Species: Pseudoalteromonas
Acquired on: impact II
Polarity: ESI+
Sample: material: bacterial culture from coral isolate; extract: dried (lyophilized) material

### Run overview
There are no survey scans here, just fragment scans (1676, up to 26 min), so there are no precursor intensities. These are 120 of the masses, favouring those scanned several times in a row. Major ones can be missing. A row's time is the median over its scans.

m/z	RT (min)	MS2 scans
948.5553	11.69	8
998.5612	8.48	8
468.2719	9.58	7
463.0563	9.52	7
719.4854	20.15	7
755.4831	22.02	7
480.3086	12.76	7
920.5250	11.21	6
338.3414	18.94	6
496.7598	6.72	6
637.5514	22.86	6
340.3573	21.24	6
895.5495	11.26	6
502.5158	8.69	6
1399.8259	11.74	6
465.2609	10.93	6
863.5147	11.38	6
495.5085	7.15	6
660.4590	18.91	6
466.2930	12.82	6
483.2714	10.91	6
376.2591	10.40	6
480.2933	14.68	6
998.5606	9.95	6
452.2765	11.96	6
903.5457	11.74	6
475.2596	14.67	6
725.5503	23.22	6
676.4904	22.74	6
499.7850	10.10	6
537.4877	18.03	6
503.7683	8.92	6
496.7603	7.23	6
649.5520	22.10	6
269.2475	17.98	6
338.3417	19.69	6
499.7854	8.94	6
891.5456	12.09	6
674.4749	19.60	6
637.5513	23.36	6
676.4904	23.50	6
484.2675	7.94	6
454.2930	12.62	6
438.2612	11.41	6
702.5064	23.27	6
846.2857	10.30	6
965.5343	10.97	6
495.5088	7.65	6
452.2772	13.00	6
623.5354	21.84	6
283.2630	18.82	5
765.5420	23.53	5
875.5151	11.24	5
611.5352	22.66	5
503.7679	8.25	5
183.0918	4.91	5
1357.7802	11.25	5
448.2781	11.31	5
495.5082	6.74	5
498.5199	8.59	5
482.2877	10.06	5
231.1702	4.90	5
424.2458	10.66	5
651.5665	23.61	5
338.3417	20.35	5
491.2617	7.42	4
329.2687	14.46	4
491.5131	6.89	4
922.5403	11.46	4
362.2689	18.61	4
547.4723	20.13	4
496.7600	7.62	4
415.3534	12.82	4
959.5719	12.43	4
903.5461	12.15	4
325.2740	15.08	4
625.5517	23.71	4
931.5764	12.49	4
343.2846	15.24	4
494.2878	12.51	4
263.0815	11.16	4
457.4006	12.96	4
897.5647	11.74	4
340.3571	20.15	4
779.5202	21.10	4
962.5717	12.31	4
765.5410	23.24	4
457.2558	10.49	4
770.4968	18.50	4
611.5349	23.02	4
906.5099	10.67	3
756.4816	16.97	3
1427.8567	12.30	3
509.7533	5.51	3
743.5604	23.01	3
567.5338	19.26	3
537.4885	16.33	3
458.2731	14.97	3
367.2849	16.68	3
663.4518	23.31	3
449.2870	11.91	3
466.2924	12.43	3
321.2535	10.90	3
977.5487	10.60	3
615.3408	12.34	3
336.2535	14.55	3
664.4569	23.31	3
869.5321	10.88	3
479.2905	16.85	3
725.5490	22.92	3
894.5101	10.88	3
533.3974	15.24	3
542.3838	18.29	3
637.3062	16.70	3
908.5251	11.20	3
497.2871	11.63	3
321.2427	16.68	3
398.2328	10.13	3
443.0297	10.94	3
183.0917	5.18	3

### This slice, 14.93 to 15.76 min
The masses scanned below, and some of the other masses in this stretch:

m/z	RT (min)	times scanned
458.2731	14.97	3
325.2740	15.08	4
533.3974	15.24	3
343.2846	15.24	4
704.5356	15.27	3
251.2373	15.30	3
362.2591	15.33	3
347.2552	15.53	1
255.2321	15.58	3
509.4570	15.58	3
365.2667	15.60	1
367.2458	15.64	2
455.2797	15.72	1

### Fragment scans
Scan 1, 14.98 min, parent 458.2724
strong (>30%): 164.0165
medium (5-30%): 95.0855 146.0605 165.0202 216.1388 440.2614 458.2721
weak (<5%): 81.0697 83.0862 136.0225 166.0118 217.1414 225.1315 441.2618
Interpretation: Losses from the precursor: H2O to 440.2614. Small ions: 95.0855 C7H11+.

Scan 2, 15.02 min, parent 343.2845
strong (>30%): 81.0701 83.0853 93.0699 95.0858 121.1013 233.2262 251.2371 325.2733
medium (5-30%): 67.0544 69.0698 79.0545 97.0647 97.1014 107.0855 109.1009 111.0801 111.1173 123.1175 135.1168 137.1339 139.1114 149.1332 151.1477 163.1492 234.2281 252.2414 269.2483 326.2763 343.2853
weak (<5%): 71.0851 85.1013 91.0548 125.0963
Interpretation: [M+H]+ of MG 17:1, C20H38O4.
Fragment ions: 67.0544 C5H7+; 69.0698 C5H9+; 71.0851 C5H11+; 79.0545 C6H7+; 81.0701 C6H9+; 83.0853 C6H11+; 85.1013 C6H13+; 91.0548 C7H7+; 93.0699 C7H9+; 95.0858 C7H11+; 97.0647 C6H9O+; 97.1014 C7H13+; 107.0855 C8H11+; 109.1009 C8H13+; 111.0801 C7H11O+; 111.1173 C8H15+; 121.1013 C9H13+; 123.1175 C9H15+; 125.0963 C8H13O+; 135.1168 C10H15+; 139.1114 C9H15O+; 149.1332 C11H17+; 151.1477 C11H19+ loss of C9H20O4; 233.2262 C17H29+; 251.2371 C17H31O+ loss of C3H8O3; 269.2483 C17H33O2+ loss of C3H6O2; 325.2733 C20H37O3+ loss of H2O; 343.2853 precursor

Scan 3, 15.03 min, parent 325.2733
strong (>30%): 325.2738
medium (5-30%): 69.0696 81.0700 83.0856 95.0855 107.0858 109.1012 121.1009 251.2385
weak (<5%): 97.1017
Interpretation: Composition C20H37O3+; not identified further. Likely class: Glycerolipids.
Fragment ions: 69.0696 C5H9+; 81.0700 C6H9+; 83.0856 C6H11+; 95.0855 C7H11+; 97.1017 C7H13+; 107.0858 C8H11+; 109.1012 C8H13+; 121.1009 C9H13+; 325.2738 precursor

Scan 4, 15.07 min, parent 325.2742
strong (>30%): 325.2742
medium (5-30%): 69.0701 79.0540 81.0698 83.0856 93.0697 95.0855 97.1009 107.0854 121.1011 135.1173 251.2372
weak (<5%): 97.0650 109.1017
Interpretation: Composition C20H37O3+; not identified further. Likely class: Glycerolipids.
Fragment ions: 69.0701 C5H9+; 79.0540 C6H7+; 81.0698 C6H9+; 83.0856 C6H11+; 93.0697 C7H9+; 95.0855 C7H11+; 97.0650 C6H9O+; 97.1009 C7H13+; 107.0854 C8H11+; 109.1017 C8H13+; 121.1011 C9H13+; 135.1173 C10H15+ loss of C10H22O3; 251.2372 C17H31O+ loss of C3H6O2; 325.2742 precursor

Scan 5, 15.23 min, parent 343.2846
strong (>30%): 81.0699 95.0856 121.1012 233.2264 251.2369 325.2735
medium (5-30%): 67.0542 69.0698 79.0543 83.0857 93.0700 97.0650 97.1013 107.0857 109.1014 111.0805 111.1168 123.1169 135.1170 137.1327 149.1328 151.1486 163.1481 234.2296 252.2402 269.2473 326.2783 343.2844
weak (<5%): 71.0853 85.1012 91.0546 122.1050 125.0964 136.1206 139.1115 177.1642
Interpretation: [M+H]+ of MG 17:1, C20H38O4.
Fragment ions: 67.0542 C5H7+; 69.0698 C5H9+; 79.0543 C6H7+; 81.0699 C6H9+; 83.0857 C6H11+; 93.0700 C7H9+; 95.0856 C7H11+; 97.0650 C6H9O+; 97.1013 C7H13+; 107.0857 C8H11+; 109.1014 C8H13+; 111.0805 C7H11O+; 111.1168 C8H15+; 121.1012 C9H13+; 123.1169 C9H15+; 135.1170 C10H15+; 137.1327 C10H17+; 149.1328 C11H17+; 151.1486 C11H19+ loss of C9H20O4; 163.1481 C12H19+; 233.2264 C17H29+; 251.2369 C17H31O+ loss of C3H8O3; 269.2473 C17H33O2+ loss of C3H6O2; 325.2735 C20H37O3+ loss of H2O; 343.2844 precursor

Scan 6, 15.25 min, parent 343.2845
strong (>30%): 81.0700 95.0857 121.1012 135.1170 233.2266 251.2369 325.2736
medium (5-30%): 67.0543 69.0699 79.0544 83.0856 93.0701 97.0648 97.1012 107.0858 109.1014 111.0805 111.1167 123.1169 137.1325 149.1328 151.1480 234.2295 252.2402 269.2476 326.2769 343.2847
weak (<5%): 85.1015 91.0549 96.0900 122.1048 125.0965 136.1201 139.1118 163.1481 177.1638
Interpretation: Composition C20H39O4+; not identified further.
Fragment ions: 67.0543 C5H7+; 69.0699 C5H9+; 79.0544 C6H7+; 81.0700 C6H9+; 83.0856 C6H11+; 93.0701 C7H9+; 95.0857 C7H11+; 97.0648 C6H9O+; 97.1012 C7H13+; 107.0858 C8H11+; 109.1014 C8H13+; 111.0805 C7H11O+; 111.1167 C8H15+; 121.1012 C9H13+; 123.1169 C9H15+; 135.1170 C10H15+; 137.1325 C10H17+; 149.1328 C11H17+; 151.1480 C11H19+ loss of C9H20O4; 163.1481 C12H19+; 233.2266 C17H29+; 251.2369 C17H31O+ loss of C3H8O3; 269.2476 C17H33O2+ loss of C3H6O2; 325.2736 C20H37O3+ loss of H2O; 343.2847 precursor

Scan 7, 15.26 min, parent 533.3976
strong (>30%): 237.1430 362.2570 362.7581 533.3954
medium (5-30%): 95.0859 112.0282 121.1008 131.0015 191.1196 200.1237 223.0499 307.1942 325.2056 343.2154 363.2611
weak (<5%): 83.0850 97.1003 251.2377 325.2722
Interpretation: Small ions: 121.1008 C9H13+, 95.0859 C7H11+.

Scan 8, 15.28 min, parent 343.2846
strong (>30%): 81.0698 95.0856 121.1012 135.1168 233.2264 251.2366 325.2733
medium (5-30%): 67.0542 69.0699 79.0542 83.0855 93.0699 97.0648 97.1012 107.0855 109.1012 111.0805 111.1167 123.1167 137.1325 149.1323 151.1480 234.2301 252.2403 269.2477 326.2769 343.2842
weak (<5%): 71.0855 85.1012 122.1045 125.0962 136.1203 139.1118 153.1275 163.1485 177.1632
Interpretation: Composition C20H39O4+; not identified further.
Fragment ions: 67.0542 C5H7+; 69.0699 C5H9+; 79.0542 C6H7+; 81.0698 C6H9+; 83.0855 C6H11+; 93.0699 C7H9+; 95.0856 C7H11+; 97.0648 C6H9O+; 97.1012 C7H13+; 107.0855 C8H11+; 109.1012 C8H13+; 111.0805 C7H11O+; 111.1167 C8H15+; 121.1012 C9H13+; 123.1167 C9H15+; 135.1168 C10H15+; 137.1325 C10H17+; 149.1323 C11H17+; 151.1480 C11H19+ loss of C9H20O4; 163.1485 C12H19+; 233.2264 C17H29+; 251.2366 C17H31O+ loss of C3H8O3; 269.2477 C17H33O2+ loss of C3H6O2; 325.2733 C20H37O3+ loss of H2O; 343.2842 precursor

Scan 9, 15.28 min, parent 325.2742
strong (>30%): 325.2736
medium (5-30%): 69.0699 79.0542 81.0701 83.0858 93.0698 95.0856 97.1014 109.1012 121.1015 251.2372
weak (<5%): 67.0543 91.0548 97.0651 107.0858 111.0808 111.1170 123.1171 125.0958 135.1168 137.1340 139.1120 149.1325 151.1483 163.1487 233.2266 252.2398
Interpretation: Composition C20H37O3+; not identified further. Likely class: Glycerolipids.
Fragment ions: 67.0543 C5H7+; 69.0699 C5H9+; 79.0542 C6H7+; 81.0701 C6H9+; 83.0858 C6H11+; 91.0548 C7H7+; 93.0698 C7H9+; 95.0856 C7H11+; 97.0651 C6H9O+; 97.1014 C7H13+; 107.0858 C8H11+; 109.1012 C8H13+; 111.0808 C7H11O+; 111.1170 C8H15+; 121.1015 C9H13+; 123.1171 C9H15+; 125.0958 C8H13O+; 135.1168 C10H15+ loss of C10H22O3; 139.1120 C9H15O+ loss of C11H22O2; 149.1325 C11H17+ loss of C9H20O3; 151.1483 C11H19+ loss of C9H18O3; 163.1487 C12H19+ loss of C8H18O3; 233.2266 C17H29+ loss of C3H8O3; 251.2372 C17H31O+ loss of C3H6O2; 325.2736 precursor

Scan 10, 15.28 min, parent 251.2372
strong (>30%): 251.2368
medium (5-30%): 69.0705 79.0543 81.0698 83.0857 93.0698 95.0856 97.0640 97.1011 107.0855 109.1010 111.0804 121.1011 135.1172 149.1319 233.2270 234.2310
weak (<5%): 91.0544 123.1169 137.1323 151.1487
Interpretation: Composition C17H31O+; not identified further. May be an in-source fragment.
Fragment ions: 69.0705 C5H9+ loss of C12H22O; 79.0543 C6H7+ loss of C11H24O; 81.0698 C6H9+ loss of C11H22O; 83.0857 C6H11+ loss of C11H20O; 91.0544 C7H7+; 93.0698 C7H9+ loss of C10H22O; 95.0856 C7H11+ loss of C10H20O; 97.0640 C6H9O+ loss of C11H22; 97.1011 C7H13+ loss of C10H18O; 107.0855 C8H11+ loss of C9H20O; 109.1010 C8H13+ loss of C9H18O; 111.0804 C7H11O+ loss of C10H20; 121.1011 C9H13+ loss of C8H18O; 123.1169 C9H15+ loss of C8H16O; 135.1172 C10H15+ loss of C7H16O; 137.1323 C10H17+ loss of C7H14O; 149.1319 C11H17+ loss of C6H14O; 151.1487 C11H19+ loss of C6H12O; 233.2270 C17H29+ loss of H2O; 251.2368 precursor

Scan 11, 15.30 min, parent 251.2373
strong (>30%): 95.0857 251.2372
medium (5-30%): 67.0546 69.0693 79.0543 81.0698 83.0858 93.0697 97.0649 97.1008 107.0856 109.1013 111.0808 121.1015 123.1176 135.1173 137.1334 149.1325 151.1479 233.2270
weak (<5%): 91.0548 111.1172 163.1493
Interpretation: Composition C17H31O+; not identified further. May be an in-source fragment.
Fragment ions: 67.0546 C5H7+ loss of C12H24O; 69.0693 C5H9+ loss of C12H22O; 79.0543 C6H7+ loss of C11H24O; 81.0698 C6H9+ loss of C11H22O; 83.0858 C6H11+ loss of C11H20O; 91.0548 C7H7+; 93.0697 C7H9+ loss of C10H22O; 95.0857 C7H11+ loss of C10H20O; 97.0649 C6H9O+ loss of C11H22; 97.1008 C7H13+ loss of C10H18O; 107.0856 C8H11+ loss of C9H20O; 109.1013 C8H13+ loss of C9H18O; 111.0808 C7H11O+ loss of C10H20; 111.1172 C8H15+ loss of C9H16O; 121.1015 C9H13+ loss of C8H18O; 123.1176 C9H15+ loss of C8H16O; 135.1173 C10H15+ loss of C7H16O; 137.1334 C10H17+ loss of C7H14O; 149.1325 C11H17+ loss of C6H14O; 151.1479 C11H19+ loss of C6H12O; 233.2270 C17H29+ loss of H2O; 251.2372 precursor

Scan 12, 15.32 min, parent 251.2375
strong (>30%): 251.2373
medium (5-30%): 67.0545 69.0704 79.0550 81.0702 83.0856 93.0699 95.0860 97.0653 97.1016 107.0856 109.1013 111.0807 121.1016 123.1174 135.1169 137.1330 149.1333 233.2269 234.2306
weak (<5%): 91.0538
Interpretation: Composition C17H31O+; not identified further.
Fragment ions: 67.0545 C5H7+ loss of C12H24O; 69.0704 C5H9+ loss of C12H22O; 79.0550 C6H7+ loss of C11H24O; 81.0702 C6H9+ loss of C11H22O; 83.0856 C6H11+ loss of C11H20O; 91.0538 C7H7+; 93.0699 C7H9+ loss of C10H22O; 95.0860 C7H11+ loss of C10H20O; 97.0653 C6H9O+ loss of C11H22; 97.1016 C7H13+ loss of C10H18O; 107.0856 C8H11+ loss of C9H20O; 109.1013 C8H13+ loss of C9H18O; 111.0807 C7H11O+ loss of C10H20; 121.1016 C9H13+ loss of C8H18O; 123.1174 C9H15+ loss of C8H16O; 135.1169 C10H15+ loss of C7H16O; 137.1330 C10H17+ loss of C7H14O; 149.1333 C11H17+ loss of C6H14O; 233.2269 C17H29+ loss of H2O; 251.2373 precursor

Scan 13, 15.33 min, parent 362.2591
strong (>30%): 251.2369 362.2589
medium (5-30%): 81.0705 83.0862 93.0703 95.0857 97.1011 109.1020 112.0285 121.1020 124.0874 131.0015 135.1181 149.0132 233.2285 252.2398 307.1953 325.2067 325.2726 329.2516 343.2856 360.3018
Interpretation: Small ions: 97.1011 C7H13+, 95.0857 C7H11+, 93.0703 C7H9+.

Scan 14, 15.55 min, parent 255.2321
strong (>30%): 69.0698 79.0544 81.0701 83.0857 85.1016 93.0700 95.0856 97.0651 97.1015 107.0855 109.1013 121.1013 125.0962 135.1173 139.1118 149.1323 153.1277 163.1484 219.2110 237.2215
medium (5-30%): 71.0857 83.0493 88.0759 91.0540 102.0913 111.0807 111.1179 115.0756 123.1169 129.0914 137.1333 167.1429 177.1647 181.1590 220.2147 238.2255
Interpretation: Composition C16H31O2+; not identified further.
Fragment ions: 69.0698 C5H9+ loss of C11H22O2; 71.0857 C5H11+ loss of C11H20O2; 79.0544 C6H7+; 81.0701 C6H9+ loss of C10H22O2; 83.0493 C5H7O+ loss of C11H24O; 83.0857 C6H11+ loss of C10H20O2; 85.1016 C6H13+ loss of C10H18O2; 91.0540 C7H7+; 93.0700 C7H9+; 95.0856 C7H11+ loss of C9H20O2; 97.0651 C6H9O+ loss of C10H22O; 97.1015 C7H13+ loss of C9H18O2; 107.0855 C8H11+; 109.1013 C8H13+ loss of C8H18O2; 111.0807 C7H11O+ loss of C9H20O; 115.0756 C6H11O2+ loss of C10H20; 121.1013 C9H13+; 123.1169 C9H15+ loss of C7H16O2; 125.0962 C8H13O+ loss of C8H18O; 129.0914 C7H13O2+ loss of C9H18; 135.1173 C10H15+; 137.1333 C10H17+ loss of C6H14O2; 139.1118 C9H15O+ loss of C7H16O; 153.1277 C10H17O+ loss of C6H14O; 167.1429 C11H19O+ loss of C5H12O; 181.1590 C12H21O+ loss of C4H10O; 219.2110 C16H27+ loss of 2 H2O; 237.2215 C16H29O+ loss of H2O

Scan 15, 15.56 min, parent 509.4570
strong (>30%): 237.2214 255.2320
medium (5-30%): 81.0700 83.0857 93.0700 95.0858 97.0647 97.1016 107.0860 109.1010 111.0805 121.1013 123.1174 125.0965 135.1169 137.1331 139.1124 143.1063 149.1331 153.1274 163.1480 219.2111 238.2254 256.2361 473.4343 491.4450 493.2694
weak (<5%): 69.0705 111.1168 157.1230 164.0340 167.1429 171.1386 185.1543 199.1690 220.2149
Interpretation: Composition C32H61O4+; not identified further.
Fragment ions: 69.0705 C5H9+; 81.0700 C6H9+; 83.0857 C6H11+; 93.0700 C7H9+; 95.0858 C7H11+; 97.0647 C6H9O+; 97.1016 C7H13+; 107.0860 C8H11+; 109.1010 C8H13+; 111.0805 C7H11O+; 111.1168 C8H15+; 121.1013 C9H13+; 123.1174 C9H15+; 125.0965 C8H13O+; 135.1169 C10H15+; 137.1331 C10H17+; 139.1124 C9H15O+; 143.1063 C8H15O2+; 149.1331 C11H17+; 153.1274 C10H17O+; 157.1230 C9H17O2+; 163.1480 C12H19+; 167.1429 C11H19O+; 171.1386 C10H19O2+; 185.1543 C11H21O2+; 219.2111 C16H27+; 237.2214 C16H29O+; 255.2320 C16H31O2+; 473.4343 C32H57O2+ loss of 2 H2O; 491.4450 C32H59O3+ loss of H2O

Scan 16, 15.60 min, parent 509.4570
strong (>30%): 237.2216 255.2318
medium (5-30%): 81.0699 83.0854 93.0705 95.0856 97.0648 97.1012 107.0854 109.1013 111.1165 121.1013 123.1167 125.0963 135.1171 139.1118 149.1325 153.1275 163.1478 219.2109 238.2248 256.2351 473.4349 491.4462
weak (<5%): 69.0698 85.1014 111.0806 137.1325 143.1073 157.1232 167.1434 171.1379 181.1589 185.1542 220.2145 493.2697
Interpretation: Composition C32H61O4+; not identified further.
Fragment ions: 69.0698 C5H9+; 81.0699 C6H9+; 83.0854 C6H11+; 85.1014 C6H13+; 93.0705 C7H9+; 95.0856 C7H11+; 97.0648 C6H9O+; 97.1012 C7H13+; 107.0854 C8H11+; 109.1013 C8H13+; 111.0806 C7H11O+; 111.1165 C8H15+; 121.1013 C9H13+; 123.1167 C9H15+; 125.0963 C8H13O+; 135.1171 C10H15+; 137.1325 C10H17+; 139.1118 C9H15O+; 149.1325 C11H17+; 153.1275 C10H17O+; 163.1478 C12H19+; 167.1434 C11H19O+; 185.1542 C11H21O2+; 219.2109 C16H27+; 237.2216 C16H29O+; 255.2318 C16H31O2+; 473.4349 C32H57O2+ loss of 2 H2O; 491.4462 C32H59O3+ loss of H2O

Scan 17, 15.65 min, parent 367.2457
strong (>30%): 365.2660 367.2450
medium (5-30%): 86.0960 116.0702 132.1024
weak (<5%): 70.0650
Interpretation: Small ions: 132.1024 C6H14NO2+, 116.0702 C5H10NO2+, 86.0960 C5H12N+, 70.0650 C4H8N+. Possible markers: 86.0960 (leucine or isoleucine immonium).

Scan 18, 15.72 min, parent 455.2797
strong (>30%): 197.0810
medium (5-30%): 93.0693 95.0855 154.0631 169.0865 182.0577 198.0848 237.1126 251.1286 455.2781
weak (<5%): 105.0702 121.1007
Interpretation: Level 4: C28H39O5+.
Fragment ions: 93.0693 C7H9+; 95.0855 C7H11+; 105.0702 C8H9+; 121.1007 C9H13+; 169.0865 C9H13O3+; 197.0810 C10H13O4+; 237.1126 C13H17O4+; 251.1286 C14H19O4+; 455.2781 precursor

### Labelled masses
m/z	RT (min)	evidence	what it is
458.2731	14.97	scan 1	unknown
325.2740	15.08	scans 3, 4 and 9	C20H37O3+
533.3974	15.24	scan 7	unknown
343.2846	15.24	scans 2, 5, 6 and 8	MG 17:1, C20H38O4 [M+H]+
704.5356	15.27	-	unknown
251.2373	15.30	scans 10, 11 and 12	C17H31O+
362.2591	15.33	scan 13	unknown
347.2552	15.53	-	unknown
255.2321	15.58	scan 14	C16H31O2+
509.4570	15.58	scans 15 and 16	C32H61O4+
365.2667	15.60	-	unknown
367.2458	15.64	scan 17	unknown
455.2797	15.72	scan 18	C28H39O5+